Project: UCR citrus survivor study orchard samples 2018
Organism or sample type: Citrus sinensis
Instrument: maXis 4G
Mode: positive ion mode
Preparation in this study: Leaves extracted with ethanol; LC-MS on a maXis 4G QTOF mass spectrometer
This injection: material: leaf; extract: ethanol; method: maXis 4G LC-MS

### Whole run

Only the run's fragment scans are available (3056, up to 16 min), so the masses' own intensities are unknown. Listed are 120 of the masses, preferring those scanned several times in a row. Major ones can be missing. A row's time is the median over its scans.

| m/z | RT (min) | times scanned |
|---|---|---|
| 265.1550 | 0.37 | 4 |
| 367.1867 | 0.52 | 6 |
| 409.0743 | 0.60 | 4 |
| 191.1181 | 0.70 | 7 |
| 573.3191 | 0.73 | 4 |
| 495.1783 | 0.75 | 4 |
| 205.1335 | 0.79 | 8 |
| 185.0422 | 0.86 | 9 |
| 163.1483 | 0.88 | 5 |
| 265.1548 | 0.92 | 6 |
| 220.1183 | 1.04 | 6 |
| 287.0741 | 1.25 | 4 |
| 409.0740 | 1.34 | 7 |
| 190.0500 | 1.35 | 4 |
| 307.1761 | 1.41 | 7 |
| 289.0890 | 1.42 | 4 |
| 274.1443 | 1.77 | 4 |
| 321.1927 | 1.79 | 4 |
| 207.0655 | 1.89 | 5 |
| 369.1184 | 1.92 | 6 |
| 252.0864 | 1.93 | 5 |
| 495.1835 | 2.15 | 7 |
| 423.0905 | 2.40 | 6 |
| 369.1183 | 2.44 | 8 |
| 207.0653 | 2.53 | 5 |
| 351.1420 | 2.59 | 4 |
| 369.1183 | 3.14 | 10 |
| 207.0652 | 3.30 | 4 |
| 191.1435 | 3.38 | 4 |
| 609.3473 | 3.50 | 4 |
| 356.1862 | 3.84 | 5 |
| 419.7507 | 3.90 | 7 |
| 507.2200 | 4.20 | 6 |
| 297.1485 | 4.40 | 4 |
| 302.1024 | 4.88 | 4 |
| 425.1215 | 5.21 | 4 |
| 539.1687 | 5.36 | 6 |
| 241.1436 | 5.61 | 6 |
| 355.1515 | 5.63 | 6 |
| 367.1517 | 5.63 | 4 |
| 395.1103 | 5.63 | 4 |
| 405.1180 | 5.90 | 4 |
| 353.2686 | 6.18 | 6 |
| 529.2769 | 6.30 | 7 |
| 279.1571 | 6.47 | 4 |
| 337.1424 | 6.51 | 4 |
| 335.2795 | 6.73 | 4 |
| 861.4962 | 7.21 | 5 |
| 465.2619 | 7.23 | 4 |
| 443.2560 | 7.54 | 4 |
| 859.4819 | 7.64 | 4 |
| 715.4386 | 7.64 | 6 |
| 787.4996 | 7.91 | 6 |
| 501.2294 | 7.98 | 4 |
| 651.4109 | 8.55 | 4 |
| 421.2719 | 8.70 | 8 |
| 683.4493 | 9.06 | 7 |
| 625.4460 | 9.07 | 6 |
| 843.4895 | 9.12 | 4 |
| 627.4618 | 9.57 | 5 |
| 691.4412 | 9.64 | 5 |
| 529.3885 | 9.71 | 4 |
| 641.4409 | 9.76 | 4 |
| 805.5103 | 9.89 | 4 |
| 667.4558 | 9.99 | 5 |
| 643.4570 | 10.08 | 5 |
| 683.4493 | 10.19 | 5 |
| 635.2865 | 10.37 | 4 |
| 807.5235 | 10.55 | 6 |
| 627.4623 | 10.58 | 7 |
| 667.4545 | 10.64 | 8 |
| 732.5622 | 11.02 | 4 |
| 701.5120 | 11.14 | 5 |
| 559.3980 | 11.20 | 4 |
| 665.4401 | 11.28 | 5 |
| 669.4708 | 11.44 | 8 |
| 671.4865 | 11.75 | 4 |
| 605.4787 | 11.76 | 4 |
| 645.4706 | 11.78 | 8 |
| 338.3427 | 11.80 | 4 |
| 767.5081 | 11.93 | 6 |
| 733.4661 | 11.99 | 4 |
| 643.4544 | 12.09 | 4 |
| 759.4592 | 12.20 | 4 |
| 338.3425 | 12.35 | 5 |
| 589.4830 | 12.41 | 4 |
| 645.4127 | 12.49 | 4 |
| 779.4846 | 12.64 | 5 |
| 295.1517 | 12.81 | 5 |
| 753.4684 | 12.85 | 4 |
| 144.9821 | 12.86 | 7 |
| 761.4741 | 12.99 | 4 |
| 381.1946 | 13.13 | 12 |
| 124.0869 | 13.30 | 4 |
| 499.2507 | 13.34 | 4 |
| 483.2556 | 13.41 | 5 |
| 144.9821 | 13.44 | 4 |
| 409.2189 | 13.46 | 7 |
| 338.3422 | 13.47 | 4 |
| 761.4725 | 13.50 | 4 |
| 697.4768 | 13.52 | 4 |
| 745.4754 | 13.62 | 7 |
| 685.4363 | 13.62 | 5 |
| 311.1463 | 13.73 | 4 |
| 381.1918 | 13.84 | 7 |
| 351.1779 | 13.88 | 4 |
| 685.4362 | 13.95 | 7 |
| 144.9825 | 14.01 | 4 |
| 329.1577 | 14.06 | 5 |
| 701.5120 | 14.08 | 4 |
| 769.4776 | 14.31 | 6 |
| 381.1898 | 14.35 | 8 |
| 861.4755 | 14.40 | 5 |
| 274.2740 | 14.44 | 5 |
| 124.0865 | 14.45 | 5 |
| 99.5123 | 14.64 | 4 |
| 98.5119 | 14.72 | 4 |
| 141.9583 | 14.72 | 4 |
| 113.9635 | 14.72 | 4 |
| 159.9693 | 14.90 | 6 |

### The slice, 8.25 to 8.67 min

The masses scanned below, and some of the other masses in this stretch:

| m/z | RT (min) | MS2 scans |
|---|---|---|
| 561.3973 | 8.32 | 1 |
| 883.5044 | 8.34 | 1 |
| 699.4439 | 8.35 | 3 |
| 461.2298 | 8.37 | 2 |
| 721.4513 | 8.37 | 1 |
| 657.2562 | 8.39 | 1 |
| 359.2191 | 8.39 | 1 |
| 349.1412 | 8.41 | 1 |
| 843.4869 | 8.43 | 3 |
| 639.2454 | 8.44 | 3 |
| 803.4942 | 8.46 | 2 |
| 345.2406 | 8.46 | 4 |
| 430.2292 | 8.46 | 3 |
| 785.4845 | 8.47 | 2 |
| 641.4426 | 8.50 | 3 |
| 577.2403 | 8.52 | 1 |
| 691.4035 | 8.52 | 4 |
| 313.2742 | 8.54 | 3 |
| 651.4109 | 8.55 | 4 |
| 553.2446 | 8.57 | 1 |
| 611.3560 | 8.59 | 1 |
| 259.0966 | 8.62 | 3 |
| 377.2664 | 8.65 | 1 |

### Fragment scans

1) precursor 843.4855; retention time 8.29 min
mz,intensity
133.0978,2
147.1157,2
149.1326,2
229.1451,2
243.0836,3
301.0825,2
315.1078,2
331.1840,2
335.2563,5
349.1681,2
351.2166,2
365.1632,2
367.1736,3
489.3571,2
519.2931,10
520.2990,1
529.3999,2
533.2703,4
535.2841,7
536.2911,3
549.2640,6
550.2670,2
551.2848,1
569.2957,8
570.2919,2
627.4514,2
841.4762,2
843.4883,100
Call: Best ion formula, uncertain: C45H72NaO13+. This scan alone may not settle the call. (p = 0.64).
Assigned peaks:
  843.4883: C45H72NaO13+ (precursor)
  549.2640: C27H42NaO10+
  533.2703: C27H42NaO9+
  529.3999: C35H54NaO2+
  351.2166: C20H31O5+
  315.1078: C14H19O8+
  243.0836: C9H16NaO6+
  149.1326: C11H17+

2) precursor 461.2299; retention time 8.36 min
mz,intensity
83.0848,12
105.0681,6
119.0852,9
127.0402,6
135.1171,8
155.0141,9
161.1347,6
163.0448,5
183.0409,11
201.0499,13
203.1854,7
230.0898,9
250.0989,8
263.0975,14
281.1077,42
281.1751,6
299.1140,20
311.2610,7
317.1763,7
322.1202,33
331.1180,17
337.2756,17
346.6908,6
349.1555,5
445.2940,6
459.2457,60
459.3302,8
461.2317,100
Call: By mass alone: 135.1171 C10H15+, 119.0852 C9H11+, 83.0848 C6H11+.

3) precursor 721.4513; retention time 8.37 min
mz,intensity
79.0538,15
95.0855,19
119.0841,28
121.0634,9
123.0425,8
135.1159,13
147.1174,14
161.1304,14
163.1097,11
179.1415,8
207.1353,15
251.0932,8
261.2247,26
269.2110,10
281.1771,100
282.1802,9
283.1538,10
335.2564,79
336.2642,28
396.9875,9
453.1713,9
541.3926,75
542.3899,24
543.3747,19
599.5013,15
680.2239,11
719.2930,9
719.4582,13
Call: Best ion formula, uncertain: C40H65O11+. (p = 0.59).
Assigned peaks:
  543.3747: C26H55O11+
  541.3926: C27H57O10+
  336.2642: C21H36O3+•
  335.2564: C21H35O3+
  283.1538: C15H23O5+
  269.2110: C16H29O3+
  147.1174: C11H15+
  135.1159: C10H15+
  95.0855: C7H11+
  79.0538: C6H7+

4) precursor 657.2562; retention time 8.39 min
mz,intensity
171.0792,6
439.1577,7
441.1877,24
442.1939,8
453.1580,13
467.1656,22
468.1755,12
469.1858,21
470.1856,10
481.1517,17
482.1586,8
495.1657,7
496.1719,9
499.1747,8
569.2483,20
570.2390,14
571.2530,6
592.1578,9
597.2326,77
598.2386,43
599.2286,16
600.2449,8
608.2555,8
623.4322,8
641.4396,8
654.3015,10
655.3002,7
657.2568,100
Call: Best ion formula, uncertain: C35H37N4O9+. This scan alone may not settle the call. (p = 0.86).
Assigned peaks:
  657.2568: C35H37N4O9+ (precursor)
  598.2386: C33H34N4O7+•
  597.2326: C33H33N4O7+ loss of C2H4O2
  570.2390: C33H34N2O7+•
  499.1747: C30H27O7+
  496.1719: C25H26N3O8+
  482.1586: C29H24NO6+
  468.1755: C24H26N3O7+
  467.1656: C33H23O3+
  441.1877: C20H29N2O9+

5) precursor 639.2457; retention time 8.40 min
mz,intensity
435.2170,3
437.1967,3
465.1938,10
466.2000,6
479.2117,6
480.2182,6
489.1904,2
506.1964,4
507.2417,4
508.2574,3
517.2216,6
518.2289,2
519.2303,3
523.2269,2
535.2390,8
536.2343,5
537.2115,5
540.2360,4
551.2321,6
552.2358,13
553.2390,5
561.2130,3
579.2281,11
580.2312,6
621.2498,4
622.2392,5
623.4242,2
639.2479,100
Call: Ion C35H35N4O8+, likely [M+H]+ of C35H34N4O8; structure open. This scan alone may not settle the call. (p = 0.89).
Assigned peaks:
  639.2479: C35H35N4O8+ (precursor)
  622.2392: C35H34N4O7+•
  561.2130: C33H29N4O5+ loss of C2H6O3
  551.2321: C34H33NO6+•
  540.2360: C33H34NO6+ loss of C2HN3O2
  537.2115: C31H29N4O5+
  519.2303: C33H31N2O4+
  518.2289: C29H32N3O6+
  508.2574: C32H34N3O3+
  507.2417: C31H31N4O3+
  506.1964: C32H28NO5+
  480.2182: C31H30NO4+
  466.2000: C30H28NO4+

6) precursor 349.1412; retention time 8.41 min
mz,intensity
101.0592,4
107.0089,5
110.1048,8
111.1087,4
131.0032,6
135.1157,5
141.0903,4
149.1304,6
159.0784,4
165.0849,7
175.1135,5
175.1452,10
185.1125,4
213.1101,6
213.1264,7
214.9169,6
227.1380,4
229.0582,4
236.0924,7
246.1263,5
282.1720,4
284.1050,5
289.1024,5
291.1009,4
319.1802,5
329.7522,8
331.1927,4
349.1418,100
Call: Best ion formula, uncertain: C20H22NaO4+.

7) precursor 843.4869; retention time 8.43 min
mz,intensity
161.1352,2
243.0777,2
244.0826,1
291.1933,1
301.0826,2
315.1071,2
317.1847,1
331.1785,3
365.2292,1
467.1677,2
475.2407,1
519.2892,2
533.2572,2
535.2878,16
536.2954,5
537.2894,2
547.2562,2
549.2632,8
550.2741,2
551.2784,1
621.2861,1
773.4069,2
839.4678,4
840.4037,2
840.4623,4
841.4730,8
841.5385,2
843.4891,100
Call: Best ion formula, uncertain: C45H72NaO13+. This scan alone may not settle the call.

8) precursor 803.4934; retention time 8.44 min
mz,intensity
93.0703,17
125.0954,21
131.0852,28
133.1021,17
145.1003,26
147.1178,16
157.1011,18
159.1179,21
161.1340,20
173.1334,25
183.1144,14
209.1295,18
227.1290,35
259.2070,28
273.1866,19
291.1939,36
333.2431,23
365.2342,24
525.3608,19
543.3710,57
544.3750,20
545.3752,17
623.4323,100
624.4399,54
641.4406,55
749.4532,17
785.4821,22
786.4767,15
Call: Mass differences fit H2O to 785.4821, C6H10O5 to 641.4406, C6H12O6 to 623.4323. By mass alone: 173.1334 C13H17+, 157.1011 C12H13+, 145.1003 C11H13+, 131.0852 C10H11+, 93.0703 C7H9+.

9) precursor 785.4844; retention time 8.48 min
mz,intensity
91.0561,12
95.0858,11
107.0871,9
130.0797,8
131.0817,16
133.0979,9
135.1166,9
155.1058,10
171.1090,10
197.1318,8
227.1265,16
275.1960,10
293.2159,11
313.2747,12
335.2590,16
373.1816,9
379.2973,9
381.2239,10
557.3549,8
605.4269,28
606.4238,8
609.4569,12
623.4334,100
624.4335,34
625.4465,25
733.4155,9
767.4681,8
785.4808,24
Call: Mass differences fit C6H10O5 to 623.4334. By mass alone: 135.1166 C10H15+, 95.0858 C7H11+.

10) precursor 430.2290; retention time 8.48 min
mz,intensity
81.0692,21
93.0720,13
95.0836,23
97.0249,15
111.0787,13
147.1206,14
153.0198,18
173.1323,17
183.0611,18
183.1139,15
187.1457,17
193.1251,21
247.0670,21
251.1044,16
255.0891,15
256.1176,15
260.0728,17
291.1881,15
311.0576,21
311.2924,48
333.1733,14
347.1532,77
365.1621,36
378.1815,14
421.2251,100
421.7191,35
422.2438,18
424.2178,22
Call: Best ion formula, uncertain: C17H36NO11+. The call may need more than this one scan. Much of the strong signal is not assigned to this ion.

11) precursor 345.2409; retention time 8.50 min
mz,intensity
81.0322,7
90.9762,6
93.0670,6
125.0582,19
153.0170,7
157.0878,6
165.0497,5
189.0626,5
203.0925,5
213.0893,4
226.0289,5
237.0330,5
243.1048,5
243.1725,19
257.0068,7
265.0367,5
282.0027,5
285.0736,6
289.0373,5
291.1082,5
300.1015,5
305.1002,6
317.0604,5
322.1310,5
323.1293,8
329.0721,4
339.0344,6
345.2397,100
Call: Best ion formula, uncertain: C20H34NaO3+. This scan alone may not settle the call.

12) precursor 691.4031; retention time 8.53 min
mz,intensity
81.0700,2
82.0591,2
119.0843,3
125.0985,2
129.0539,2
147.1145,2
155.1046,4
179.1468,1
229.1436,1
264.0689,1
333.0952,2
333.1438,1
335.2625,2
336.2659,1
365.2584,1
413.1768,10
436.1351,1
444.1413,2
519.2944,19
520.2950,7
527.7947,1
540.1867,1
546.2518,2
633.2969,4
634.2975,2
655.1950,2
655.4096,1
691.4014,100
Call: Best ion formula, uncertain: C36H60NaO11+. This scan alone may not settle the call. (p = 0.82).
Assigned peaks:
  691.4014: C36H60NaO11+ (precursor)
  413.1768: C18H30NaO9+
  229.1436: C12H21O4+
  155.1046: C7H16NaO2+
  129.0539: C6H9O3+
  81.0700: C6H9+

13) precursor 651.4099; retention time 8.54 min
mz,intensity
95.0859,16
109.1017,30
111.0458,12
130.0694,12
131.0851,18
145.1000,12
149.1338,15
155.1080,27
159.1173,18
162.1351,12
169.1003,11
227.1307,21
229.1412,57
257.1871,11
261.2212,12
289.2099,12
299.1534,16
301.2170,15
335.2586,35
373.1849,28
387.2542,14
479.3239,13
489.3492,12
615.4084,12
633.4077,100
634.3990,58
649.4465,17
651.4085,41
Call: Best ion formula, uncertain: C36H59O10+.

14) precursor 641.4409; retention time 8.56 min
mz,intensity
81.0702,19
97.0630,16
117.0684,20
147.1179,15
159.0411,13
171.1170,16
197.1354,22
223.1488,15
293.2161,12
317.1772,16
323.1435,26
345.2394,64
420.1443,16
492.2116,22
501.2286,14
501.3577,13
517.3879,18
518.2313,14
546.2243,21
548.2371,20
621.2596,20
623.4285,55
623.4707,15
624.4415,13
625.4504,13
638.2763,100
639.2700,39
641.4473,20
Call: Best ion formula, uncertain: C39H61O7+. This scan alone may not settle the call. Much of the strong signal is not assigned to this ion.

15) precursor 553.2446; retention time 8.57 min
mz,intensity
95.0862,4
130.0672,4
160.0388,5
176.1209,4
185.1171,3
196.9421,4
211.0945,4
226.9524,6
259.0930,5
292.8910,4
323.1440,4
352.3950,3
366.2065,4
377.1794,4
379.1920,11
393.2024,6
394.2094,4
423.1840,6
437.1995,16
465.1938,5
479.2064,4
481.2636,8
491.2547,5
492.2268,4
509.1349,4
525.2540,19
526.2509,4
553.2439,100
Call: By mass alone: 95.0862 C7H11+.

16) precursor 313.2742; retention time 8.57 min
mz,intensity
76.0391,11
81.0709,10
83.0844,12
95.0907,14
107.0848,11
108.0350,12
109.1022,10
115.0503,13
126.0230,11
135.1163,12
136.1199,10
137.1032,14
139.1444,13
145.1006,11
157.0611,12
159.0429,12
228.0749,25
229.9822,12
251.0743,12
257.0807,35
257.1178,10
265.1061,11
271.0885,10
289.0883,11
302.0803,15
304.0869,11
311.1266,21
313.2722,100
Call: Best ion formula, uncertain: C19H37O3+. This scan alone may not settle the call.

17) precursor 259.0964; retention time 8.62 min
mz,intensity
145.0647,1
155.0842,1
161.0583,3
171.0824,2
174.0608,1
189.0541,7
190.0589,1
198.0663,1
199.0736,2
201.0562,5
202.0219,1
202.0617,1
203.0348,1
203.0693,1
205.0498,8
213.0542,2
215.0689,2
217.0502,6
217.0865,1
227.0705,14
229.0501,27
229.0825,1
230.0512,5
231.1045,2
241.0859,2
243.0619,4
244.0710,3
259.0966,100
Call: The ion is C15H15O4+. (p = 1.00).
Assigned peaks:
  259.0966: C15H15O4+ (precursor)
  241.0859: C15H13O3+ loss of H2O
  229.0501: C13H9O4+ loss of C2H6
  227.0705: C14H11O3+ loss of CH4O
  217.0865: C13H13O3+ loss of C2H2O
  217.0502: C12H9O4+ loss of C3H6
  215.0689: C13H11O3+ loss of C2H4O
  213.0542: C13H9O3+ loss of C2H6O
  205.0498: C11H9O4+ loss of C4H6
  203.0693: C12H11O3+ loss of C3H4O
  203.0348: C11H7O4+ loss of C4H8
  189.0541: C11H9O3+ loss of C4H6O

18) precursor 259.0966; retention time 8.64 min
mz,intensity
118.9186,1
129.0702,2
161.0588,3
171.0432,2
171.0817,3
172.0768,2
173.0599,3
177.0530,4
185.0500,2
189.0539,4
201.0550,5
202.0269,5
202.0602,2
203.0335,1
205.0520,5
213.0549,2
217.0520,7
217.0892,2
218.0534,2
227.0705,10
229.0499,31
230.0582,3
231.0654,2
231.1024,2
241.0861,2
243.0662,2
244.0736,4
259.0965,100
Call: The ion is C15H15O4+. (p = 1.00). Likely class: Coumarins and derivatives.
Assigned peaks:
  259.0965: C15H15O4+ (precursor)
  244.0736: C14H12O4+•
  243.0662: C14H11O4+ loss of CH4
  241.0861: C15H13O3+ loss of H2O
  231.1024: C14H15O3+ loss of CO
  231.0654: C13H11O4+ loss of C2H4
  229.0499: C13H9O4+ loss of C2H6
  227.0705: C14H11O3+ loss of CH4O
  213.0549: C13H9O3+ loss of C2H6O
  203.0335: C11H7O4+ loss of C4H8
  202.0269: C11H6O4+•
  201.0550: C12H9O3+ loss of C3H6O
  189.0539: C11H9O3+ loss of C4H6O
  173.0599: C11H9O2+ loss of C4H6O2
  171.0432: C11H7O2+ loss of C4H8O2
  161.0588: C10H9O2+ loss of C5H6O2
  129.0702: C10H9+

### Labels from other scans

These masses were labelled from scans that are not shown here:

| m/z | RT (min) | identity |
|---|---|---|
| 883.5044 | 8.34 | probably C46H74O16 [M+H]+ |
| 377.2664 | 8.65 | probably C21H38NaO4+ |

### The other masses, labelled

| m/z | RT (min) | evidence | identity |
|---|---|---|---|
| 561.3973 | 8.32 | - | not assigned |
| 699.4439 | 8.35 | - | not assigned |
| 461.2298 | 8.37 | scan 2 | not assigned |
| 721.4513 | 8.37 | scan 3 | tentatively C40H65O11+ |
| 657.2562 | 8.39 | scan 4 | tentatively C35H37N4O9+ |
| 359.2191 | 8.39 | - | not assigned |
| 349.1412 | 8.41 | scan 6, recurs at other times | tentatively C20H22NaO4+ (perhaps background, or a peak's tail) |
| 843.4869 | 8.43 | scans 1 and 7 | tentatively C45H72NaO13+ |
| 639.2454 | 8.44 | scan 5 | probably C35H34N4O8 [M+H]+ |
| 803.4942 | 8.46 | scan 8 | not assigned |
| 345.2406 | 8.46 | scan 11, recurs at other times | tentatively C20H34NaO3+ (perhaps background, or a peak's tail) |
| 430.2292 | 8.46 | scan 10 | tentatively C17H36NO11+ (the spectrum may be mixed) |
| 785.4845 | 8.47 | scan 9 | not assigned |
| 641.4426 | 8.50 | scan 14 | tentatively C39H61O7+ (the spectrum may be mixed) |
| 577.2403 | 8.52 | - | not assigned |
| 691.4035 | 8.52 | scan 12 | tentatively C36H60NaO11+ |
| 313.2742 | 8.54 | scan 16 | tentatively C19H37O3+ |
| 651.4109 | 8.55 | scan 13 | tentatively C36H59O10+ |
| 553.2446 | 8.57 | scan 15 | not assigned |
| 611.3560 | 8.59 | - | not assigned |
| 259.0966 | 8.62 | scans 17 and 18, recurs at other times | C15H15O4+ (perhaps background, or a peak's tail) |